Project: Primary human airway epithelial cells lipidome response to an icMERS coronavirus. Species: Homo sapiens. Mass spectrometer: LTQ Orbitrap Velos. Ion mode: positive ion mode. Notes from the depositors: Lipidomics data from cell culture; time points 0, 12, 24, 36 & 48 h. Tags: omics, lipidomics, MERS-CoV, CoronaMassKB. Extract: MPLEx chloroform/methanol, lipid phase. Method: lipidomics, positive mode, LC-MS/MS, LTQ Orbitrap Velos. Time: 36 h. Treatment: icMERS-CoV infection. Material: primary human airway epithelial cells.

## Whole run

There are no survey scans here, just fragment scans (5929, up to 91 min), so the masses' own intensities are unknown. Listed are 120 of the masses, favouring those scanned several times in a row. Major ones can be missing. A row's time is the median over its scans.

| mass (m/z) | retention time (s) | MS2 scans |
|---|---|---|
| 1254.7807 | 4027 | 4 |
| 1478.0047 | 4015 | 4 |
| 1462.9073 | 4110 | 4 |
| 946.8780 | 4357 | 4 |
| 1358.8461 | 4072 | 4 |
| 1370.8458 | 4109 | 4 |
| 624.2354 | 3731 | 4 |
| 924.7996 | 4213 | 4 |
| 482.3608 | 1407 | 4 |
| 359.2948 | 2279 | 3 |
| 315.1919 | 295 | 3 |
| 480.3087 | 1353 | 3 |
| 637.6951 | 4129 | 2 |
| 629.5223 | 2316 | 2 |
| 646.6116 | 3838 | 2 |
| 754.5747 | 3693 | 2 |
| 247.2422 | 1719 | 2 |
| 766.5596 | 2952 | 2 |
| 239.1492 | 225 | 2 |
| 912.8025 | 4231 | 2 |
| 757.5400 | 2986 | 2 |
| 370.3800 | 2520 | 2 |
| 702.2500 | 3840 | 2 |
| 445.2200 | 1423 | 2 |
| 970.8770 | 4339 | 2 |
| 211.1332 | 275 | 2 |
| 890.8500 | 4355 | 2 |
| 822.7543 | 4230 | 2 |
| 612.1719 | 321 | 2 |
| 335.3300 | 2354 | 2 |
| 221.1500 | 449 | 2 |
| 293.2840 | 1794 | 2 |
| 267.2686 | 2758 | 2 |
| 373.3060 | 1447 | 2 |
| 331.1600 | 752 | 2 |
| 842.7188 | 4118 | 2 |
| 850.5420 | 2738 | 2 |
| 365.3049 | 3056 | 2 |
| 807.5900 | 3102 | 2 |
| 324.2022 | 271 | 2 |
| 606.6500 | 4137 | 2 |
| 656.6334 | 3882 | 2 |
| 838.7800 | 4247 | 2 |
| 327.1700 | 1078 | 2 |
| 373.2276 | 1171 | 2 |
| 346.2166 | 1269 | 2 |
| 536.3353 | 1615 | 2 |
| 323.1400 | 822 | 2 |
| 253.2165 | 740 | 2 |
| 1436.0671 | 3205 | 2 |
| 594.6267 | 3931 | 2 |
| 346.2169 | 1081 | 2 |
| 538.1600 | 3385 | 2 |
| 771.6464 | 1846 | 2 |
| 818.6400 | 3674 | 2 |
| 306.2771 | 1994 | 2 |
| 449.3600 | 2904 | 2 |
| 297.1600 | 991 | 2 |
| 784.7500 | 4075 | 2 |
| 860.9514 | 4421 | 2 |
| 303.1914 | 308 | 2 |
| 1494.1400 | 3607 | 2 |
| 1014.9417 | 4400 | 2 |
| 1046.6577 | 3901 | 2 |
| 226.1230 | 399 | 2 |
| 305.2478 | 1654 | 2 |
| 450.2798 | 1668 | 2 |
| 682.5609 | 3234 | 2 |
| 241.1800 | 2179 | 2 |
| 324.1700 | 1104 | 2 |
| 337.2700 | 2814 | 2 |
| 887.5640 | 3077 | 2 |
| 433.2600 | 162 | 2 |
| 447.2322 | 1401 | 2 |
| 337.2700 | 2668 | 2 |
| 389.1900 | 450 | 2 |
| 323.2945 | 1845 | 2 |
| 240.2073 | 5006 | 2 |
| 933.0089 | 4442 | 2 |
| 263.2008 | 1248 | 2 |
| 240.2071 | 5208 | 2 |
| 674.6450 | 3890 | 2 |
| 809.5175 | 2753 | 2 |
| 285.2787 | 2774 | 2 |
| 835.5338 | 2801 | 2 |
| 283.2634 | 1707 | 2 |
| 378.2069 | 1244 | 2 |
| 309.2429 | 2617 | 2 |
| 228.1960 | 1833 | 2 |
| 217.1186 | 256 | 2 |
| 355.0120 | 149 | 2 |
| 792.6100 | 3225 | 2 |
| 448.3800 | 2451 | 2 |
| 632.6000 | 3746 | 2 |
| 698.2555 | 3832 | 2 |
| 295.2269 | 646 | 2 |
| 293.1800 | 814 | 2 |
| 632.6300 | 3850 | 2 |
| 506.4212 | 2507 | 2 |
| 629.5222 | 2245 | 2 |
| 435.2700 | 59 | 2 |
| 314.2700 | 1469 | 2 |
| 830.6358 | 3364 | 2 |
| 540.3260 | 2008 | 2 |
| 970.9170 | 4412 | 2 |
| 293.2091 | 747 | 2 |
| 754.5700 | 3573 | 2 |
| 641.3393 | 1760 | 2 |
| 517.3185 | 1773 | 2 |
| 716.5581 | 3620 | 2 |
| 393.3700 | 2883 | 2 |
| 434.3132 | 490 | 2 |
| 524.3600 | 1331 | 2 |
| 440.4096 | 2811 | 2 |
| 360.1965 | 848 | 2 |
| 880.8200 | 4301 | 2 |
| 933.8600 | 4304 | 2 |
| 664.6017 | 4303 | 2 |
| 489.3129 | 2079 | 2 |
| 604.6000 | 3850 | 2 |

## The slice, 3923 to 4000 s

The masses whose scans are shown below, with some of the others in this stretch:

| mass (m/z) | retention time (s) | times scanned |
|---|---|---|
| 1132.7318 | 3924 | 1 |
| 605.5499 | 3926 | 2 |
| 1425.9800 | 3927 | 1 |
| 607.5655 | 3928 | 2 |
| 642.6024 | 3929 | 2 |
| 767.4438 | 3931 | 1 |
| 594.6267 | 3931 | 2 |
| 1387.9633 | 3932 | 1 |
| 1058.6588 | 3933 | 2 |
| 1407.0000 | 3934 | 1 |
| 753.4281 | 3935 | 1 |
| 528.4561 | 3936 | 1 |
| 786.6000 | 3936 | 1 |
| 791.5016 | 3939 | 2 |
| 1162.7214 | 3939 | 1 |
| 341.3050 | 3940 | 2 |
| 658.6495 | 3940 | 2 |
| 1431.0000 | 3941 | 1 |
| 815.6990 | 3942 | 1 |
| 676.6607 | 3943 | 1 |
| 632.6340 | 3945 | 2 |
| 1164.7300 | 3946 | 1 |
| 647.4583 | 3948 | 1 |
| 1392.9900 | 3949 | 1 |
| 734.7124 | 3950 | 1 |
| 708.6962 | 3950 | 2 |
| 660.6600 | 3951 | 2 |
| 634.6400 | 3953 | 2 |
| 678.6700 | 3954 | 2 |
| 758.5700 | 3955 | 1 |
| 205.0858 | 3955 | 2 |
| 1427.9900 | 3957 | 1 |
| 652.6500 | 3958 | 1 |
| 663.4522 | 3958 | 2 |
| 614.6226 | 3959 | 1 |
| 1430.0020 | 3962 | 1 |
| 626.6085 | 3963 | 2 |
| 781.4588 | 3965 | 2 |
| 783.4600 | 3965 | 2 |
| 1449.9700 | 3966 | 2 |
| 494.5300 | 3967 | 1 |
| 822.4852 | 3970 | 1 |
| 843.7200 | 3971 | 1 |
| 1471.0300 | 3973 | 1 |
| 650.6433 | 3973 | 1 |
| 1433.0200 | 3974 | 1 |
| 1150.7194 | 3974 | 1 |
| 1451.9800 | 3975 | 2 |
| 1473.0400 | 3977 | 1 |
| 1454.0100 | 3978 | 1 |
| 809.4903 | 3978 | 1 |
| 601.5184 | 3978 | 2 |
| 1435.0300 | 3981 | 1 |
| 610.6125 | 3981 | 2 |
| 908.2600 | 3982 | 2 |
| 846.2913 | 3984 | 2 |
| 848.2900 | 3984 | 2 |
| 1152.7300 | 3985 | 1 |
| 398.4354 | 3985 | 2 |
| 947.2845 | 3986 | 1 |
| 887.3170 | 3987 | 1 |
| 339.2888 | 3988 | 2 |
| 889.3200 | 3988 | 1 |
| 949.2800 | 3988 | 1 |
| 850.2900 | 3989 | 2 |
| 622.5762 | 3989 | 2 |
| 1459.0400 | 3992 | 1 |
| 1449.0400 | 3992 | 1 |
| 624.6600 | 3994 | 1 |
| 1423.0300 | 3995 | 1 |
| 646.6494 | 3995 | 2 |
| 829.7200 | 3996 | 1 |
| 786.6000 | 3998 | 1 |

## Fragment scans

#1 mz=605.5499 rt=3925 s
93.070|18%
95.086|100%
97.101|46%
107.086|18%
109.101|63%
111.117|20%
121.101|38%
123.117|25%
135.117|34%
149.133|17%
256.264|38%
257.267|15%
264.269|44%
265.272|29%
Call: Likely formula C39H74O5 ([M+H-H2O]+, ion C39H73O4+). (p = 0.89).
Fragment ions: 149.133 C11H17+ | 135.117 C10H15+ | 123.117 C9H15+ | 121.101 C9H13+ | 111.117 C8H15+ | 109.101 C8H13+ | 107.086 C8H11+ | 97.101 C7H13+ | 95.086 C7H11+ | 93.070 C7H9+

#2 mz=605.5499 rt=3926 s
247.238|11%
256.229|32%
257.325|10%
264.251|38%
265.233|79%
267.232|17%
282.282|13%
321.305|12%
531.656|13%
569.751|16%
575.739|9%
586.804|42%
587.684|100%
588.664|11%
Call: The ion is C39H73O4+. A better scan would help confirm this.

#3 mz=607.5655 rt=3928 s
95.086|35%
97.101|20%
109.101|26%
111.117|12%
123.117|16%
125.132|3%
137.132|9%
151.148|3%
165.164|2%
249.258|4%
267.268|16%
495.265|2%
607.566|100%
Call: The ion is C39H75O4+. (p = 1.00). Class: Glycerolipids.
Fragment ions: 607.566 precursor | 267.268 C18H35O+ | 249.258 C18H33+ | 165.164 C12H21+ | 151.148 C11H19+ | 137.132 C10H17+ | 125.132 C9H17+ | 123.117 C9H15+ | 111.117 C8H15+ | 109.101 C8H13+ | 97.101 C7H13+ | 95.086 C7H11+

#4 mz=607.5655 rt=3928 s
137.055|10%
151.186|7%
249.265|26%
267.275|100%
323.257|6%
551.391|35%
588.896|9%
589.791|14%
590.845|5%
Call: The ion is C39H75O4+. A better scan would help confirm this.

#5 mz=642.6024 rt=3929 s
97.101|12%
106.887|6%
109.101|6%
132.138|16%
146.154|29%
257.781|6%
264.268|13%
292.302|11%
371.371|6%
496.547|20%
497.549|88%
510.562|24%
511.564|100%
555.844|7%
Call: Ion formula probably C39H80NO5+.

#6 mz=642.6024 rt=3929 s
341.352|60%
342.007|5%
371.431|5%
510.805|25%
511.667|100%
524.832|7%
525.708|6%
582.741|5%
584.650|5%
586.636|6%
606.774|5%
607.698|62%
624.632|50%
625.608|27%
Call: Ion formula probably C39H80NO5+. Much of the strong signal is not assigned to this ion.

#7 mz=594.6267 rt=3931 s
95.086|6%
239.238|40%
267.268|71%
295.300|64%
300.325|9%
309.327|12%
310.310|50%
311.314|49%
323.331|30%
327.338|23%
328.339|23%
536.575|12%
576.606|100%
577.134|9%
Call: Low-mass fragments fit 95.086 C7H11+.

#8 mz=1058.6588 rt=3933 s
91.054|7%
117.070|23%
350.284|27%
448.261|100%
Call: Low-mass fragments fit 117.070 C9H9+, 91.054 C7H7+.

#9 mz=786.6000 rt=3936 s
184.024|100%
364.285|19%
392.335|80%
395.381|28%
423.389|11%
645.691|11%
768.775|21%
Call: The ion is C44H85NO8P+. (p = 0.92). Class: Glycerophospholipids.
Fragment ions: 423.389 C30H49N+• | 392.335 C21H46NO5+ | 364.285 C22H38NO3+ | 184.024 C7H6NO5+

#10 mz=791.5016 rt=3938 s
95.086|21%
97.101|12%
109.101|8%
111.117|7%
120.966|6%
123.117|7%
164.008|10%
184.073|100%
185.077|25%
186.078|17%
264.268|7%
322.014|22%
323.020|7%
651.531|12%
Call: Low-mass fragments fit 123.117 C9H15+, 111.117 C8H15+, 109.101 C8H13+, 97.101 C7H13+, 95.086 C7H11+.

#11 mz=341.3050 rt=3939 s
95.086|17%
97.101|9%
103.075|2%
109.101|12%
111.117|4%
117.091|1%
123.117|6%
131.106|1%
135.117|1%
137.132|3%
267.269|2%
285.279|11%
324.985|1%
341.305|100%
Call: Probably MG 18:0, C21H42O4, as [M+H-H2O]+. (p = 0.83).
Fragment ions: 341.305 precursor | 285.279 C18H37O2+ | 267.269 C18H35O+ | 137.132 C10H17+ | 135.117 C10H15+ | 131.106 C7H15O2+ | 123.117 C9H15+ | 117.091 C6H13O2+ | 111.117 C8H15+ | 109.101 C8H13+ | 103.075 C5H11O2+ | 97.101 C7H13+ | 95.086 C7H11+

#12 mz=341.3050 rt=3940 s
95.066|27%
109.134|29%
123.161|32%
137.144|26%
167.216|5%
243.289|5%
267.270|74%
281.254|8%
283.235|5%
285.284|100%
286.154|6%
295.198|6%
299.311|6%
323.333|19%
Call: Ion formula probably C21H41O3+.

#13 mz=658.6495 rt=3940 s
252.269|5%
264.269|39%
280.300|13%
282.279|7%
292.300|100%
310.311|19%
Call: The ion is C44H84NO2+. (p = 1.00).
Fragment ions: 310.311 C20H40NO+ | 292.300 C20H38N+ | 282.279 C18H36NO+ | 280.300 C19H38N+ | 264.269 C18H34N+ | 252.269 C17H34N+

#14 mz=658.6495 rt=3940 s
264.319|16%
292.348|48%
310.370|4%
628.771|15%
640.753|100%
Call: The ion is C44H84NO2+. A better scan would help confirm this. Much of the strong signal is not assigned to this ion.

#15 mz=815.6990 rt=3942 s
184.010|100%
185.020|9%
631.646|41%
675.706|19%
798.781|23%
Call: Ion formula probably C47H96N2O6P+.

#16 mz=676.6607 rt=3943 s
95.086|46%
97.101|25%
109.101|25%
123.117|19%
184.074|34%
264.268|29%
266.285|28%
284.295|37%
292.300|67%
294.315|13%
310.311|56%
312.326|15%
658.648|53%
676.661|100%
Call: ceramide; Cer 44:2;O2; C44H85NO3; [M+H]+.
Fragment ions: 676.661 precursor | 658.648 C44H84NO2+ | 312.326 C20H42NO+ | 310.311 C20H40NO+ | 294.315 C20H40N+ | 292.300 C20H38N+ | 284.295 C18H38NO+ | 266.285 C18H36N+ | 264.268 C18H34N+ | 123.117 C9H15+ | 109.101 C8H13+ | 97.101 C7H13+ | 95.086 C7H11+

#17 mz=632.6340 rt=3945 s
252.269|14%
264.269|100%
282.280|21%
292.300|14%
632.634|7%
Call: Level 3: Cer 18:1;O2/24:0 | C42H83NO3 | [M+H-H2O]+.
Fragment ions: 632.634 precursor | 292.300 C20H38N+ | 282.280 C18H36NO+ | 264.269 C18H34N+ | 252.269 C17H34N+

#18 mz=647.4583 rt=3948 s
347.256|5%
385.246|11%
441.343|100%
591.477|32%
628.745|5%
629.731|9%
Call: The ion is C42H64O3P+. A better scan would help confirm this.

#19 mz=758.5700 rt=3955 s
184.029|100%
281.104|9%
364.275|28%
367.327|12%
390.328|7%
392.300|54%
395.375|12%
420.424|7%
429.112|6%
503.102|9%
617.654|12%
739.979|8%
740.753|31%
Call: Ion formula probably C42H81NO8P+. (p = 0.82). Class: Glycerophospholipids.
Fragment ions: 184.029 C8H9O3P+•

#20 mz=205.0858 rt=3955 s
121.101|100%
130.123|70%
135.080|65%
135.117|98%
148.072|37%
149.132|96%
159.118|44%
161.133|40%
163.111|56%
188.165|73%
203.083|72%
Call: Ion formula probably C12H13O3+.

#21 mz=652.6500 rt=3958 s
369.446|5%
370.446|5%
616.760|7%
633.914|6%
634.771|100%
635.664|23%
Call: Likely inorganic or metal-containing ion. (p = 0.65)

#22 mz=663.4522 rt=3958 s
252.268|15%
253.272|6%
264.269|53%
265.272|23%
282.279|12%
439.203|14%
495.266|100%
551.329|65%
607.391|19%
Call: Likely formula C42H63O4P ([M+H]+, ion C42H64O4P+). (p = 0.93).
Chance of each structure for C42H63O4P [M+H]+: Tris(2,4-di-tert-butylphenyl)phosphate, CC(C)(C)c1ccc(OP(=O)(Oc2ccc(C(C)(C)C)cc2C(C)(C)C)Oc2ccc(C(C)(C)C)cc2C(C)(C)C)c(C(C)(C)C)c1 (0.20) | tris(3,5-ditert-butylphenyl) phosphate, CC(C)(C)c1cc(OP(=O)(Oc2cc(C(C)(C)C)cc(C(C)(C)C)c2)Oc2cc(C(C)(C)C)cc(C(C)(C)C)c2)cc(C(C)(C)C)c1 (0.04) | something else (0.76)
Fragment ions: 607.391 C38H56O4P+ | 551.329 C34H48O4P+ | 495.266 C30H40O4P+ | 439.203 C26H32O4P+

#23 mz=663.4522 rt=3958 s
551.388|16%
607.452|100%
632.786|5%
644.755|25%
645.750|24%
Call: The ion is C42H64O4P+. A better scan would help confirm this. Much of the strong signal is not assigned to this ion.

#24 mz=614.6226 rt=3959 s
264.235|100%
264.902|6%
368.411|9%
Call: Ion formula probably C42H80NO+. A better scan would help confirm this. Much of the strong signal is not assigned to this ion.

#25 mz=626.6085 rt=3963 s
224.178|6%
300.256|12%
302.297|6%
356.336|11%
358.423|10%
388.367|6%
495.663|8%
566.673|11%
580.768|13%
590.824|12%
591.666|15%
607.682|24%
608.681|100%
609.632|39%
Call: Ion formula probably C39H80NO4+. A better scan would help confirm this.

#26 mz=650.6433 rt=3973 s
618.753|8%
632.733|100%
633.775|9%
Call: Ion formula probably C42H84NO3+. A better scan would help confirm this.

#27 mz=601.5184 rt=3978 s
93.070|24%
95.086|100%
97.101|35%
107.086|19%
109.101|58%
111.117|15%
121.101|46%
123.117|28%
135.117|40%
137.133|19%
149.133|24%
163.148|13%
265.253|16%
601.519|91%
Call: Likely formula C39H70O5 ([M+H-H2O]+, ion C39H69O4+). (p = 0.83).
Fragment ions: 601.519 precursor | 265.253 C18H33O+ | 163.148 C12H19+ | 149.133 C11H17+ | 137.133 C10H17+ | 135.117 C10H15+ | 123.117 C9H15+ | 121.101 C9H13+ | 111.117 C8H15+ | 109.101 C8H13+ | 107.086 C8H11+ | 97.101 C7H13+ | 95.086 C7H11+ | 93.070 C7H9+

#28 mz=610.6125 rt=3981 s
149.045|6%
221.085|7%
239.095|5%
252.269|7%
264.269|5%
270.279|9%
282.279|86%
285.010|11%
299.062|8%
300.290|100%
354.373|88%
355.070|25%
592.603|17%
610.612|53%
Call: Lipid Cer 39:0;O2 (C39H79NO3, [M+H]+); chains and positions are not fixed. (p = 0.93).
Fragment ions: 610.612 precursor | 592.603 C39H78NO2+ | 354.373 C23H48NO+ | 300.290 C18H38NO2+ | 282.279 C18H36NO+ | 270.279 C17H36NO+ | 264.269 C18H34N+ | 252.269 C17H34N+

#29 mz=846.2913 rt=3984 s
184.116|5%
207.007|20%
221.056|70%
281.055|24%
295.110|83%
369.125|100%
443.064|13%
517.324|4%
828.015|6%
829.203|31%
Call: Likely siloxane background ion. A better scan would help confirm this. (p = 0.93)

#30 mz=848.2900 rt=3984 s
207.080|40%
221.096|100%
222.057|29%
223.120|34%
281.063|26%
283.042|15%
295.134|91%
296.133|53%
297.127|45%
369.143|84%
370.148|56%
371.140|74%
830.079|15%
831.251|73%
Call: Likely siloxane background ion. A better scan would help confirm this. (p = 0.93)

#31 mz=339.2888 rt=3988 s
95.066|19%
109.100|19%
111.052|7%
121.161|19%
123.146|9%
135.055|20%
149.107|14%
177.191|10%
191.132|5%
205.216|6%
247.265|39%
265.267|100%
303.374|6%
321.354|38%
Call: The ion is C21H39O3+. A better scan would help confirm this. Much of the strong signal is not assigned to this ion.

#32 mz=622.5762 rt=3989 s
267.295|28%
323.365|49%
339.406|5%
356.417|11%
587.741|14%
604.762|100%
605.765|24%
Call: Ion formula probably C39H76NO4+. A better scan would help confirm this.

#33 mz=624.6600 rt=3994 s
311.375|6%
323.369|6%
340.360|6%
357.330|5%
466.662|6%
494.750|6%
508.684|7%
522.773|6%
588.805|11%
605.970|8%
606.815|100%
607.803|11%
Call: Likely inorganic or metal-containing ion. (p = 0.65)

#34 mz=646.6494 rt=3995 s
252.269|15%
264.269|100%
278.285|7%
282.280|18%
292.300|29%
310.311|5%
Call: [M+H-H2O]+ of Cer 18:1;O2/25:0, C43H85NO3 (rule-based lipid annotation).
Fragment ions: 310.311 C20H40NO+ | 292.300 C20H38N+ | 282.280 C18H36NO+ | 278.285 C19H36N+ | 264.269 C18H34N+ | 252.269 C17H34N+

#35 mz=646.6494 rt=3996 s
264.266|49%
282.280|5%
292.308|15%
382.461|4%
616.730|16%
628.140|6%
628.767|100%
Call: Ion formula probably C43H84NO2+. Much of the strong signal is not assigned to this ion.

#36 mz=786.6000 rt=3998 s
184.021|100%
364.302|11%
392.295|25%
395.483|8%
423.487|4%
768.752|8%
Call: Ion formula probably C44H85NO8P+.

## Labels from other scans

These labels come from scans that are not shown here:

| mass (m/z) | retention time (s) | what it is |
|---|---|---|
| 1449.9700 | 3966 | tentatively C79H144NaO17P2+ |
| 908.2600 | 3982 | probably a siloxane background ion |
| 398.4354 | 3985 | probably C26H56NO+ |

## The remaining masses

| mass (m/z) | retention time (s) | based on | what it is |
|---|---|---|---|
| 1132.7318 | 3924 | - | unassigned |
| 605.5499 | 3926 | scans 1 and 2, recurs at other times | probably C39H74O5 [M+H-H2O]+ (perhaps background, or a peak's tail) |
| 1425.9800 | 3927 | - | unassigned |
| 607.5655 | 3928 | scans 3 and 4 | C39H75O4+ |
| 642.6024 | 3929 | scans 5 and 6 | tentatively C39H80NO5+ |
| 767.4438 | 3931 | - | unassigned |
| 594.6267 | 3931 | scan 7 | unassigned |
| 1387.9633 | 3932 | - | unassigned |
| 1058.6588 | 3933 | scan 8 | unassigned |
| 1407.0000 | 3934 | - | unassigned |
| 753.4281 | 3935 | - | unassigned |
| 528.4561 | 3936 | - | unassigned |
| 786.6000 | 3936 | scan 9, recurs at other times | C44H85NO8P+ (perhaps background, or a peak's tail) |
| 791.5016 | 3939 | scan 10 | unassigned |
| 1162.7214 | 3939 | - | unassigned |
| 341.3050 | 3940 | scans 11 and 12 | likely MG 18:0, C21H42O4 [M+H-H2O]+ |
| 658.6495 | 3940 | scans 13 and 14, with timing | probably [M+H-H2O]+ of the molecule that gives 676.6607 (Cer 44:2;O2) |
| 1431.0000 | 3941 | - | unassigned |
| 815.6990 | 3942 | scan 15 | tentatively C47H96N2O6P+ |
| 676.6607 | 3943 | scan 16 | Cer 44:2;O2, C44H85NO3 [M+H]+ |
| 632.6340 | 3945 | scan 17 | Cer 18:1;O2/24:0, C42H83NO3 [M+H-H2O]+ |
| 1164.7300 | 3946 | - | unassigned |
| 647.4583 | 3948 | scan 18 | probably C42H64O3P+ |
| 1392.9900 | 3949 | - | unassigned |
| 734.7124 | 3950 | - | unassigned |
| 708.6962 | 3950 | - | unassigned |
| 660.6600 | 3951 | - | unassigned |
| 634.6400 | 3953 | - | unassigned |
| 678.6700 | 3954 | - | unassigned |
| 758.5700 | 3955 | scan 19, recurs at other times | tentatively C42H81NO8P+ (perhaps background, or a peak's tail) |
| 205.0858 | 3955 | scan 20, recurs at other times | tentatively C12H13O3+ (perhaps background, or a peak's tail) |
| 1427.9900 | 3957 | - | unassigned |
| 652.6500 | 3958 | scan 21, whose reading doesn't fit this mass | unassigned |
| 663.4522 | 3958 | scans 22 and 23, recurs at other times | probably C42H63O4P [M+H]+ (perhaps background, or a peak's tail) |
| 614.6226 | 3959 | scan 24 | tentatively C42H80NO+ (the spectrum may be mixed) |
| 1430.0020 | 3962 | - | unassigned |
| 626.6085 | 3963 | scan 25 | tentatively C39H80NO4+ |
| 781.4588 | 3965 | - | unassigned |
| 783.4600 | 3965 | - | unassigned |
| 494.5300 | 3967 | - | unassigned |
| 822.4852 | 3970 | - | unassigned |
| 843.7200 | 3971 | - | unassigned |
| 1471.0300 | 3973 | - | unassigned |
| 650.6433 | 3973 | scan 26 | tentatively C42H84NO3+ |
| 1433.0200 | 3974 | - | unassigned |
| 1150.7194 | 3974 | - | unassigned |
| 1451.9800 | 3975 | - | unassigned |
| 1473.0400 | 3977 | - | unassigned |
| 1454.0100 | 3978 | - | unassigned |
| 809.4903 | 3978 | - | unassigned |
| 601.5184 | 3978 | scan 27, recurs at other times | probably C39H70O5 [M+H-H2O]+ (perhaps background, or a peak's tail) |
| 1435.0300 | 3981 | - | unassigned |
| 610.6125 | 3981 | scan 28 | Cer 39:0;O2, C39H79NO3 [M+H]+ |
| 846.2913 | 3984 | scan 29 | probably a siloxane background ion |
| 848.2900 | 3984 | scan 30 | probably a siloxane background ion |
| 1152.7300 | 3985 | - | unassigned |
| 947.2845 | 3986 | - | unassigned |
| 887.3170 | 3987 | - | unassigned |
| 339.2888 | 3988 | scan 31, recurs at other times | probably C21H39O3+ (the spectrum may be mixed) (perhaps background, or a peak's tail) |
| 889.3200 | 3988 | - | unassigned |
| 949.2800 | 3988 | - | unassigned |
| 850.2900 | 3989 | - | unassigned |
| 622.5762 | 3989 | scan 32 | tentatively C39H76NO4+ |
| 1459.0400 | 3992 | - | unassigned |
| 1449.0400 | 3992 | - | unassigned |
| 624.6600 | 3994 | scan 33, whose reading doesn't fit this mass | unassigned |
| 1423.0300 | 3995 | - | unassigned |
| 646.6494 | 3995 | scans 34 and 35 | Cer 18:1;O2/25:0, C43H85NO3 [M+H-H2O]+ |
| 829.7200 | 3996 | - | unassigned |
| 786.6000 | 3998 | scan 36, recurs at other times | tentatively C44H85NO8P+ (perhaps background, or a peak's tail) |

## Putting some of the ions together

- At 3943 s, 2 masses probably come from one molecule, Cer 44:2;O2 (C44H85NO3): 676.6607 [M+H]+ and 658.6495 [M+H-H2O]+.